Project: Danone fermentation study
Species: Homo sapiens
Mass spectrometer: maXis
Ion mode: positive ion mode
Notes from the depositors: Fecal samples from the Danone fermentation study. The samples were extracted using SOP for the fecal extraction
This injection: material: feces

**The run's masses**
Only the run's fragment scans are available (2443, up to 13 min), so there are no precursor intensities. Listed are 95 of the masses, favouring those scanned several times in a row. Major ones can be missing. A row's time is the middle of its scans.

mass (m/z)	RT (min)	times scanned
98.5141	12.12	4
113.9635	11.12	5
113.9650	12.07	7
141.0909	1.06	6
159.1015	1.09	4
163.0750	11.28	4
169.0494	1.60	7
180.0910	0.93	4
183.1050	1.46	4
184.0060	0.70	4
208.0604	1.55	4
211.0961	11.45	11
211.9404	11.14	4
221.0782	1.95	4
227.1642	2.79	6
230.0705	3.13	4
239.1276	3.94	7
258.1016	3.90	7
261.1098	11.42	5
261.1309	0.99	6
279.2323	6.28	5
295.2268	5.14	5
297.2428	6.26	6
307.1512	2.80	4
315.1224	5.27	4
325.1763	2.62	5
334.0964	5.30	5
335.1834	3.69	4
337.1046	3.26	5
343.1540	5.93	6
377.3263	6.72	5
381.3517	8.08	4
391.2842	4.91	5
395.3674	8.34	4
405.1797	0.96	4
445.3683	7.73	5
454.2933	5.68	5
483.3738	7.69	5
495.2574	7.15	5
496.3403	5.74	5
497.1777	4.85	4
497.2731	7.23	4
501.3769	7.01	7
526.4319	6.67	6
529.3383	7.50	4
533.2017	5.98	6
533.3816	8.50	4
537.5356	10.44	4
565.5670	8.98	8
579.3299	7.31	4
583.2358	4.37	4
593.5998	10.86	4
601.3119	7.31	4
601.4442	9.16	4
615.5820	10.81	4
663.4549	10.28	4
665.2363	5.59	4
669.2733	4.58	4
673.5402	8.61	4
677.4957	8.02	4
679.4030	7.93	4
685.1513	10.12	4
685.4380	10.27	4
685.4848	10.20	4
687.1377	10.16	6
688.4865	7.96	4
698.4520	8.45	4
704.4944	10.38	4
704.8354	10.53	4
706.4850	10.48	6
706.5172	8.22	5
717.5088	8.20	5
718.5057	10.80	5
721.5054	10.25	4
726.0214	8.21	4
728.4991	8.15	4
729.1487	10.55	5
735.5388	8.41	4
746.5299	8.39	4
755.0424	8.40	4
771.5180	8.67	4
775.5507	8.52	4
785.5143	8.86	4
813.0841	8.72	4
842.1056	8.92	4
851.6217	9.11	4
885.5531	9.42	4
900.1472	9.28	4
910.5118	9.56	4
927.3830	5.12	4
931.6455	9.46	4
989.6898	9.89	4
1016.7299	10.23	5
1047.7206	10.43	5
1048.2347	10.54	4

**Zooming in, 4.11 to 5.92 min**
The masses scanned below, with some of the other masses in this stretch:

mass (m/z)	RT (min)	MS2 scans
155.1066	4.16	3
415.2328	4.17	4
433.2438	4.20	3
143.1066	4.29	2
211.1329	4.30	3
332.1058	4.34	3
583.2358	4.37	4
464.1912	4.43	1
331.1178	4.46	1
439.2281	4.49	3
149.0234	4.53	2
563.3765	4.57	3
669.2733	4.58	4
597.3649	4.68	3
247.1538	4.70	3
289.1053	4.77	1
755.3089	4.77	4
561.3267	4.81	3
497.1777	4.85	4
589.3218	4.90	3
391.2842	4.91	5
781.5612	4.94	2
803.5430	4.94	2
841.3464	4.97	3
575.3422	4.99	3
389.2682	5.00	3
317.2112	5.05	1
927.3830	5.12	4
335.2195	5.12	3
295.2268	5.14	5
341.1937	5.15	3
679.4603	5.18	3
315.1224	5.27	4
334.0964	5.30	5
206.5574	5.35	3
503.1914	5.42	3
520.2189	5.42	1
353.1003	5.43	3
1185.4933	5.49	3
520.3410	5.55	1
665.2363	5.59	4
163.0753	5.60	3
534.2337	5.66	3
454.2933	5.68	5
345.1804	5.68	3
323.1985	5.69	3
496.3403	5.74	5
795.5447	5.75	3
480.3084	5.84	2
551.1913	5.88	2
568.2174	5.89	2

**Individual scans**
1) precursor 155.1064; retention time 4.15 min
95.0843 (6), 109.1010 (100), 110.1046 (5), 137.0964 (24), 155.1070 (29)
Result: Likely formula C9H14O2 ([M+H]+, ion C9H15O2+).
Assigned peaks:
  155.1070 = C9H15O2+ (precursor)
  137.0964 = C9H13O+ (loss of H2O)
  109.1010 = C8H13+ (loss of CH2O2)
Chance of each structure for C9H14O2 [M+H]+:
  2-nonen-4-olide, CCCCCC1C=CC(=O)O1, p=0.43
  2-butan-2-yl-2,3-dihydropyran-6-one, CCC(C)C1CC=CC(=O)O1, p=0.05
  2-butyl-3-methyl-2H-furan-5-one, CCCCC1OC(=O)C=C1C, p=0.03
  other, p=0.49

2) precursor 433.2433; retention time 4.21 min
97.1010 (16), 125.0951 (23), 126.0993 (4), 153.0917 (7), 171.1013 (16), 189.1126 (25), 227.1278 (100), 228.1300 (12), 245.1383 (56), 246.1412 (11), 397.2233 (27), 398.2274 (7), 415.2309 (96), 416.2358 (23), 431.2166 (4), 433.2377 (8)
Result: Best ion formula, uncertain: C21H37O9+.
Assigned peaks:
  433.2377 = C21H37O9+ (precursor)
  415.2309 = C21H35O8+ (loss of H2O)
  397.2233 = C21H33O7+ (loss of 2 H2O)
  245.1383 = C12H21O5+
  227.1278 = C12H19O4+
  189.1126 = C9H17O4+
  171.1013 = C9H15O3+
  153.0917 = C9H13O2+
  125.0951 = C8H13O+
  97.1010 = C7H13+

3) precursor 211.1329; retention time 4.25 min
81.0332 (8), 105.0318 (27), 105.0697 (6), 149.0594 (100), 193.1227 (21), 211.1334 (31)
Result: Ion formula C12H19O3+; adduct and structure open.
Assigned peaks:
  211.1334 = C12H19O3+ (precursor)
  193.1227 = C12H17O2+ (loss of H2O)
  149.0594 = C9H9O2+
  105.0697 = C8H9+
  81.0332 = C5H5O+
Chance of each structure:
  CC(C)(O)C=CC1=CC(O)C(C)(O)CC1O as [M+H-H2O]+, p=0.10
  Cladospolide H, CC(O)CCCCCC=C1C=CC(=O)O1 as [M+H]+, p=0.04
  other, p=0.86

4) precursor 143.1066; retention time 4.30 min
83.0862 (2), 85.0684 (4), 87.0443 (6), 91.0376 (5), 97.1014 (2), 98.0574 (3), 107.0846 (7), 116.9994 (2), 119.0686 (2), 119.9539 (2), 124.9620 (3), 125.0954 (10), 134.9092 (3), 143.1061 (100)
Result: Likely formula C8H14O2 ([M+H]+, ion C8H15O2+).
Assigned peaks:
  143.1061 = C8H15O2+ (precursor)
  125.0954 = C8H13O+ (loss of H2O)
  107.0846 = C8H11+ (loss of 2 H2O)
  97.1014 = C7H13+ (loss of CH2O2)
  87.0443 = C4H7O2+ (loss of C4H8)
  83.0862 = C6H11+ (loss of C2H4O2)
Chance of each structure for C8H14O2 [M+H]+:
  6-Methylheptan-2,4-dione, CC(=O)CC(=O)CC(C)C, p=0.05
  4-pentyloxetan-2-one, CCCCCC1CC(=O)O1, p=0.04
  3,4-diethyloxolan-2-one, CCC1COC(=O)C1CC, p=0.04
  other, p=0.87

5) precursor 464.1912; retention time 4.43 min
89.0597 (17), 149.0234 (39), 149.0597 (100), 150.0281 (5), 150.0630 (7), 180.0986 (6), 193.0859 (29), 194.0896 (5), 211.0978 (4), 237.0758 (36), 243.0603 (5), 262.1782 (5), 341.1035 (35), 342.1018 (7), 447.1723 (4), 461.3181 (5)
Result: Likely formula C23H26O9 ([M+NH4]+, ion C23H30NO9+). Likely class: Benzene and substituted derivatives.
Assigned peaks:
  237.0758 = C12H13O5+
  193.0859 = C11H13O3+
  149.0597 = C9H9O2+
  149.0234 = C8H5O3+
  89.0597 = C4H9O2+
Chance of each structure for C23H26O9 [M+NH4]+:
  O=C(OCCOCCOC(=O)c1ccccc1C(=O)OCCOCCO)c1ccccc1 (in silico), p=0.23
  other, p=0.77

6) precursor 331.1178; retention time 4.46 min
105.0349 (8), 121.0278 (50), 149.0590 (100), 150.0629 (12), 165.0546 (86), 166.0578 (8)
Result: Likely formula C18H18O6 ([M+H]+, ion C18H19O6+).
Assigned peaks:
  165.0546 = C9H9O3+
  149.0590 = C9H9O2+
  121.0278 = C7H5O2+
Chance of each structure for C18H18O6 [M+H]+:
  O=C(OCCOCCOC(=O)c1ccc(O)cc1)c1ccccc1 (in silico), p=0.15
  O=C(OCCOCCOC(=O)c1ccccc1O)c1ccccc1 (in silico), p=0.03
  other, p=0.82

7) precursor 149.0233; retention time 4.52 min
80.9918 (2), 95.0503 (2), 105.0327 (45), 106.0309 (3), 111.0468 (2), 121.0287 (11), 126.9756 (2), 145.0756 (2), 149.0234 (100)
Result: Ion formula C8H5O3+; adduct and structure open.
Assigned peaks:
  149.0234 = C8H5O3+ (precursor)
  121.0287 = C7H5O2+ (loss of CO)
  105.0327 = C7H5O+ (loss of CO2)

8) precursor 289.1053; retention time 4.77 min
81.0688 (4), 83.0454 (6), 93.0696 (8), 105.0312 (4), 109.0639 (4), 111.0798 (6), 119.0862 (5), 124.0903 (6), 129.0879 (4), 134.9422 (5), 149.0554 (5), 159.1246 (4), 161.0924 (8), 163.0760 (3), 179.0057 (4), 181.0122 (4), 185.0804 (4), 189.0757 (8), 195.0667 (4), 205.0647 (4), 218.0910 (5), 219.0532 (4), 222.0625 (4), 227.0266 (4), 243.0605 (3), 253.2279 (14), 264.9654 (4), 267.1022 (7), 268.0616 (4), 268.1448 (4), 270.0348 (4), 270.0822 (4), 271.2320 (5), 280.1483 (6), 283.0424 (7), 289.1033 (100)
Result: By mass alone: 161.0924 C6H13N2O3+, 93.0696 C7H9+.

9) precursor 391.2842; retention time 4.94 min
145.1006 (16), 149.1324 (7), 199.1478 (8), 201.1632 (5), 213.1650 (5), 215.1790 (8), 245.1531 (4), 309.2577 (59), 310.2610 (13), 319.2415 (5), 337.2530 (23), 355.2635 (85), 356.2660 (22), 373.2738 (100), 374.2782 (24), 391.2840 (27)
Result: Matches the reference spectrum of 12-Ketolithocholic acid. Formula C24H38O4, ion [M+H]+, structure CC(CCC(=O)O)C1CCC2C3CCC4CC(O)CCC4(C)C3CC(=O)C12C.
Assigned peaks:
  391.2840 = C24H39O4+ (precursor)
  373.2738 = C24H37O3+ (loss of H2O)
  355.2635 = C24H35O2+ (loss of 2 H2O)
  337.2530 = C24H33O+ (loss of 3 H2O)
  319.2415 = C24H31+
  309.2577 = C23H33+
  245.1531 = C16H21O2+
  215.1790 = C16H23+
  201.1632 = C15H21+
  199.1478 = C15H19+
  149.1324 = C11H17+
  145.1006 = C11H13+

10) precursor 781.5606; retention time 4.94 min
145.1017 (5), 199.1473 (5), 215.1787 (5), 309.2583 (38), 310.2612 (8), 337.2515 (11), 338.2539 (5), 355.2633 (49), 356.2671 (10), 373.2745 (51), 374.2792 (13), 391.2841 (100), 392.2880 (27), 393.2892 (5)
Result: Comes out with scan 9, and together they fit one molecule, C24H38O4, as [M+H]+ there and [2M+H]+ here. The ion is then C48H77O8+.
Assigned peaks:
  391.2841 = C24H39O4+
  373.2745 = C24H37O3+
  355.2633 = C24H35O2+
  337.2515 = C24H33O+
  309.2583 = C23H33+
  215.1787 = C16H23+
  199.1473 = C15H19+
  145.1017 = C11H13+

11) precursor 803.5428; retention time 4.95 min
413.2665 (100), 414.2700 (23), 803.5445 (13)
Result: Comes out with scan 9, and together they fit one molecule, C24H38O4, as [M+H]+ there and [2M+Na]+ here. The ion is then C48H76NaO8+.

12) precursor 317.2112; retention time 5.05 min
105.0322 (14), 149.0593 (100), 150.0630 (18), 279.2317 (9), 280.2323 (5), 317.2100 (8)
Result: Ion formula C20H29O3+; adduct and structure open. A better scan would help confirm this.
Assigned peaks:
  317.2100 = C20H29O3+ (precursor)
  149.0593 = C9H9O2+
Chance of each structure for C20H28O3 [M+H]+:
  CC(C)c1cc(C=O)c(C2(C)CCCC(C)(C)C2C=O)cc1O, p=0.09
  CC1C2=CC(=O)OC2=CC2C1CC(O)C1C(C)(C)CCCC21C, p=0.03
  other, p=0.88

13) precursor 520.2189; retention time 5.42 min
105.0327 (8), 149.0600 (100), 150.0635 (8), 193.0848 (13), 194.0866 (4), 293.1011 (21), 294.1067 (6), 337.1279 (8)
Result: Likely formula C26H30O10 ([M+NH4]+, ion C26H34NO10+). Likely class: Benzene and substituted derivatives.
Assigned peaks:
  337.1279 = C17H21O7+
  293.1011 = C15H17O6+
  193.0848 = C11H13O3+
  149.0600 = C9H9O2+
  105.0327 = C7H5O+
Chance of each structure for C26H30O10 [M+NH4]+:
  O=C(CCC(=O)OCCOCCOC(=O)c1ccccc1)OCCOCCOC(=O)c1ccccc1 (in silico), p=0.23
  other, p=0.77

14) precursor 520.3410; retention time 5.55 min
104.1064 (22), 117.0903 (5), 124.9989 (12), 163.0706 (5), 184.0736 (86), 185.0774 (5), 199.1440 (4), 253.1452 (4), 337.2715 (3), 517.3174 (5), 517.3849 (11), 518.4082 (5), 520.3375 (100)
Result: Level 3: LPC 18:2 | C26H50NO7P | [M+H]+.
Assigned peaks:
  520.3375 = C26H51NO7P+ (precursor)
  184.0736 = C5H15NO4P+
  124.9989 = C2H6O4P+
  117.0903 = C6H13O2+
  104.1064 = C5H14NO+

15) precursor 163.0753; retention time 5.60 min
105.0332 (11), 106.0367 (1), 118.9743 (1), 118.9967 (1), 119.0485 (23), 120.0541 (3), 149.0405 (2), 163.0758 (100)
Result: Ion formula C10H11O2+; adduct and structure open.
Assigned peaks:
  163.0758 = C10H11O2+ (precursor)
  119.0485 = C8H7O+ (loss of C2H4O)
  105.0332 = C7H5O+ (loss of C3H6O)
Chance of each structure for C10H10O2 [M+H]+:
  Benzoylacetone, CC(=O)CC(=O)c1ccccc1, p=0.14
  other, p=0.86

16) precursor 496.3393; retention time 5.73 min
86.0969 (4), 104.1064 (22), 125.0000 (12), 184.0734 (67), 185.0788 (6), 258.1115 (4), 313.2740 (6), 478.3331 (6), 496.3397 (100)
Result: lysophosphatidylcholine; LPC 16:0; C24H50NO7P; [M+H]+.
Assigned peaks:
  496.3397 = C24H51NO7P+ (precursor)
  313.2740 = C19H37O3+
  184.0734 = C5H15NO4P+
  125.0000 = C2H6O4P+
  104.1064 = C5H14NO+
  86.0969 = C5H12N+

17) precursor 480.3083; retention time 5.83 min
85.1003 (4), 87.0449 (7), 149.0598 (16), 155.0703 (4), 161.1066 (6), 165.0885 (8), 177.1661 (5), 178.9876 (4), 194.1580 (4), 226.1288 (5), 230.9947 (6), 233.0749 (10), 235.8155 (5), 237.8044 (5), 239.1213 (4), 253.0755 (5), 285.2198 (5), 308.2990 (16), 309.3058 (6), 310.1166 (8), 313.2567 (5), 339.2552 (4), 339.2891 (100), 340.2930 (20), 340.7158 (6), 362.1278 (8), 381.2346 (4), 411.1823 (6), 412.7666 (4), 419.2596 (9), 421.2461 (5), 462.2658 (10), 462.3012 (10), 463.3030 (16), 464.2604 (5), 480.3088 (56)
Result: Fragments are those of a lysophosphatidylethanolamine. Mass fits LPE 18:1, C23H46NO7P, as [M+H]+.
Assigned peaks:
  480.3088 = C23H47NO7P+ (precursor)
  339.2891 = C21H39O3+
  285.2198 = C20H29O+
  155.0703 = C8H11O3+
  149.0598 = C9H9O2+
  87.0449 = C4H7O2+
  85.1003 = C6H13+

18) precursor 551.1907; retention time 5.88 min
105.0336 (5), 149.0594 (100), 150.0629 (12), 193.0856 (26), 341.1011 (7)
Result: Likely formula C30H30O10 ([M+H]+, ion C30H31O10+). Likely class: Benzene and substituted derivatives.
Assigned peaks:
  341.1011 = C19H17O6+
  193.0856 = C11H13O3+
  149.0594 = C9H9O2+
  105.0336 = C7H5O+
Chance of each structure for C30H30O10 [M+H]+:
  O=C(OCCOCCOC(=O)c1ccccc1C(=O)OCCOCCOC(=O)c1ccccc1)c1ccccc1 (in silico), p=0.22
  other, p=0.78

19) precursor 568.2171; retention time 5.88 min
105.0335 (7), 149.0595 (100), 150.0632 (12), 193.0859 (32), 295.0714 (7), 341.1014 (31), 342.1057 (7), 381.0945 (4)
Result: Elutes with scan 18, and the two masses fit one molecule, C30H30O10, as [M+H]+ there and [M+NH4]+ here. So this ion is probably C30H34NO10+.
Assigned peaks:
  341.1014 = C19H17O6+
  193.0859 = C11H13O3+
  149.0595 = C9H9O2+
  105.0335 = C7H5O+
Chance of each structure for C30H30O10 [M+NH4]+:
  O=C(OCCOCCOC(=O)c1ccccc1C(=O)OCCOCCOC(=O)c1ccccc1)c1ccccc1 (in silico), p=0.15
  O=C(OCCOCCOC(=O)c1ccc(C(=O)OCCOCCOC(=O)c2ccccc2)cc1)c1ccccc1 (in silico), p=0.06
  other, p=0.79

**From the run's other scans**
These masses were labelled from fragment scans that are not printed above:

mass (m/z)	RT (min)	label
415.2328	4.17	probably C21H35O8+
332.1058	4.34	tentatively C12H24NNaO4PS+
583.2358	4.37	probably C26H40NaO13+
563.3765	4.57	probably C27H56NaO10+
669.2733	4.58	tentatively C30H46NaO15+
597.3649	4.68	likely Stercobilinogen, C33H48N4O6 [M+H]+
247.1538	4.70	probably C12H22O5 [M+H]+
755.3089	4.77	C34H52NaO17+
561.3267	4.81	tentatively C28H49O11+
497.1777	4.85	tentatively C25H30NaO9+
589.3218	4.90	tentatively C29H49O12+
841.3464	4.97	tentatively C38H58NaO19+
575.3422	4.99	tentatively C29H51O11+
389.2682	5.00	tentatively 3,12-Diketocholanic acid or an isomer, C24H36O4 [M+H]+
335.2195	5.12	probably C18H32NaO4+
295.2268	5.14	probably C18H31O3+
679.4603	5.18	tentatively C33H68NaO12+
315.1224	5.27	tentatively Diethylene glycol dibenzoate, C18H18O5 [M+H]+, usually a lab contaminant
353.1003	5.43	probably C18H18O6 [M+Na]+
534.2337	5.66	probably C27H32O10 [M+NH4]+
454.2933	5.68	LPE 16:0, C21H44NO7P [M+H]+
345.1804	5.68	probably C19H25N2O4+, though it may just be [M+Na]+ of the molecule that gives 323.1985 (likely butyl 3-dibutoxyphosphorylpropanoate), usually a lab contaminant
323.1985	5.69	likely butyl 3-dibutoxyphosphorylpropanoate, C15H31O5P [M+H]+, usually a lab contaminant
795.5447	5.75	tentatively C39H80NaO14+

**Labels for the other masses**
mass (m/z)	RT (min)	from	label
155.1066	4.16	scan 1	probably C9H14O2 [M+H]+
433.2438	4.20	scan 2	tentatively C21H37O9+
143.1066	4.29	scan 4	probably C8H14O2 [M+H]+
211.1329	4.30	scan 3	C12H19O3+
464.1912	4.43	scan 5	probably C23H26O9 [M+NH4]+
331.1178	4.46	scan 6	probably C18H18O6 [M+H]+
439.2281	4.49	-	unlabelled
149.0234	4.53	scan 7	C8H5O3+
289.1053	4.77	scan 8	unlabelled
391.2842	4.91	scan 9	putatively 12-Ketolithocholic acid, C24H38O4 [M+H]+
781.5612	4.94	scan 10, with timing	probably [2M+H]+ of the molecule that gives 391.2842 (putatively 12-Ketolithocholic acid)
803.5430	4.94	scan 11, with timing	probably [2M+Na]+ of the molecule that gives 391.2842 (putatively 12-Ketolithocholic acid)
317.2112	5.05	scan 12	probably C20H29O3+
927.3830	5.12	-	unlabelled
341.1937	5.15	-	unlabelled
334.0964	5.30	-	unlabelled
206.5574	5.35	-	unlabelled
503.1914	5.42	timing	probably [M+H]+ of the molecule that gives 520.2189 (C26H30O10)
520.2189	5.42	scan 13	probably C26H30O10 [M+NH4]+
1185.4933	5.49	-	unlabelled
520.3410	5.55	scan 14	LPC 18:2, C26H50NO7P [M+H]+
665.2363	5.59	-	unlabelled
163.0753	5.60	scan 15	C10H11O2+
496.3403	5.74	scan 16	LPC 16:0, C24H50NO7P [M+H]+
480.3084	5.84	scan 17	LPE 18:1, C23H46NO7P [M+H]+
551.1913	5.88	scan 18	probably C30H30O10 [M+H]+
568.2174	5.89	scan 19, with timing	probably [M+NH4]+ of the molecule that gives 551.1913 (C30H30O10)

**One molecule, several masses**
- At 4.91 min, 3 masses probably come from one molecule, putatively 12-Ketolithocholic acid (C24H38O4): 391.2842 [M+H]+, 781.5612 [2M+H]+ and 803.5430 [2M+Na]+.
- At 5.42 min, 2 masses probably come from one molecule, C26H30O10: 520.2189 [M+NH4]+ and 503.1914 [M+H]+.
- At 5.88 min, 2 masses probably come from one molecule, C30H30O10: 551.1913 [M+H]+ and 568.2174 [M+NH4]+.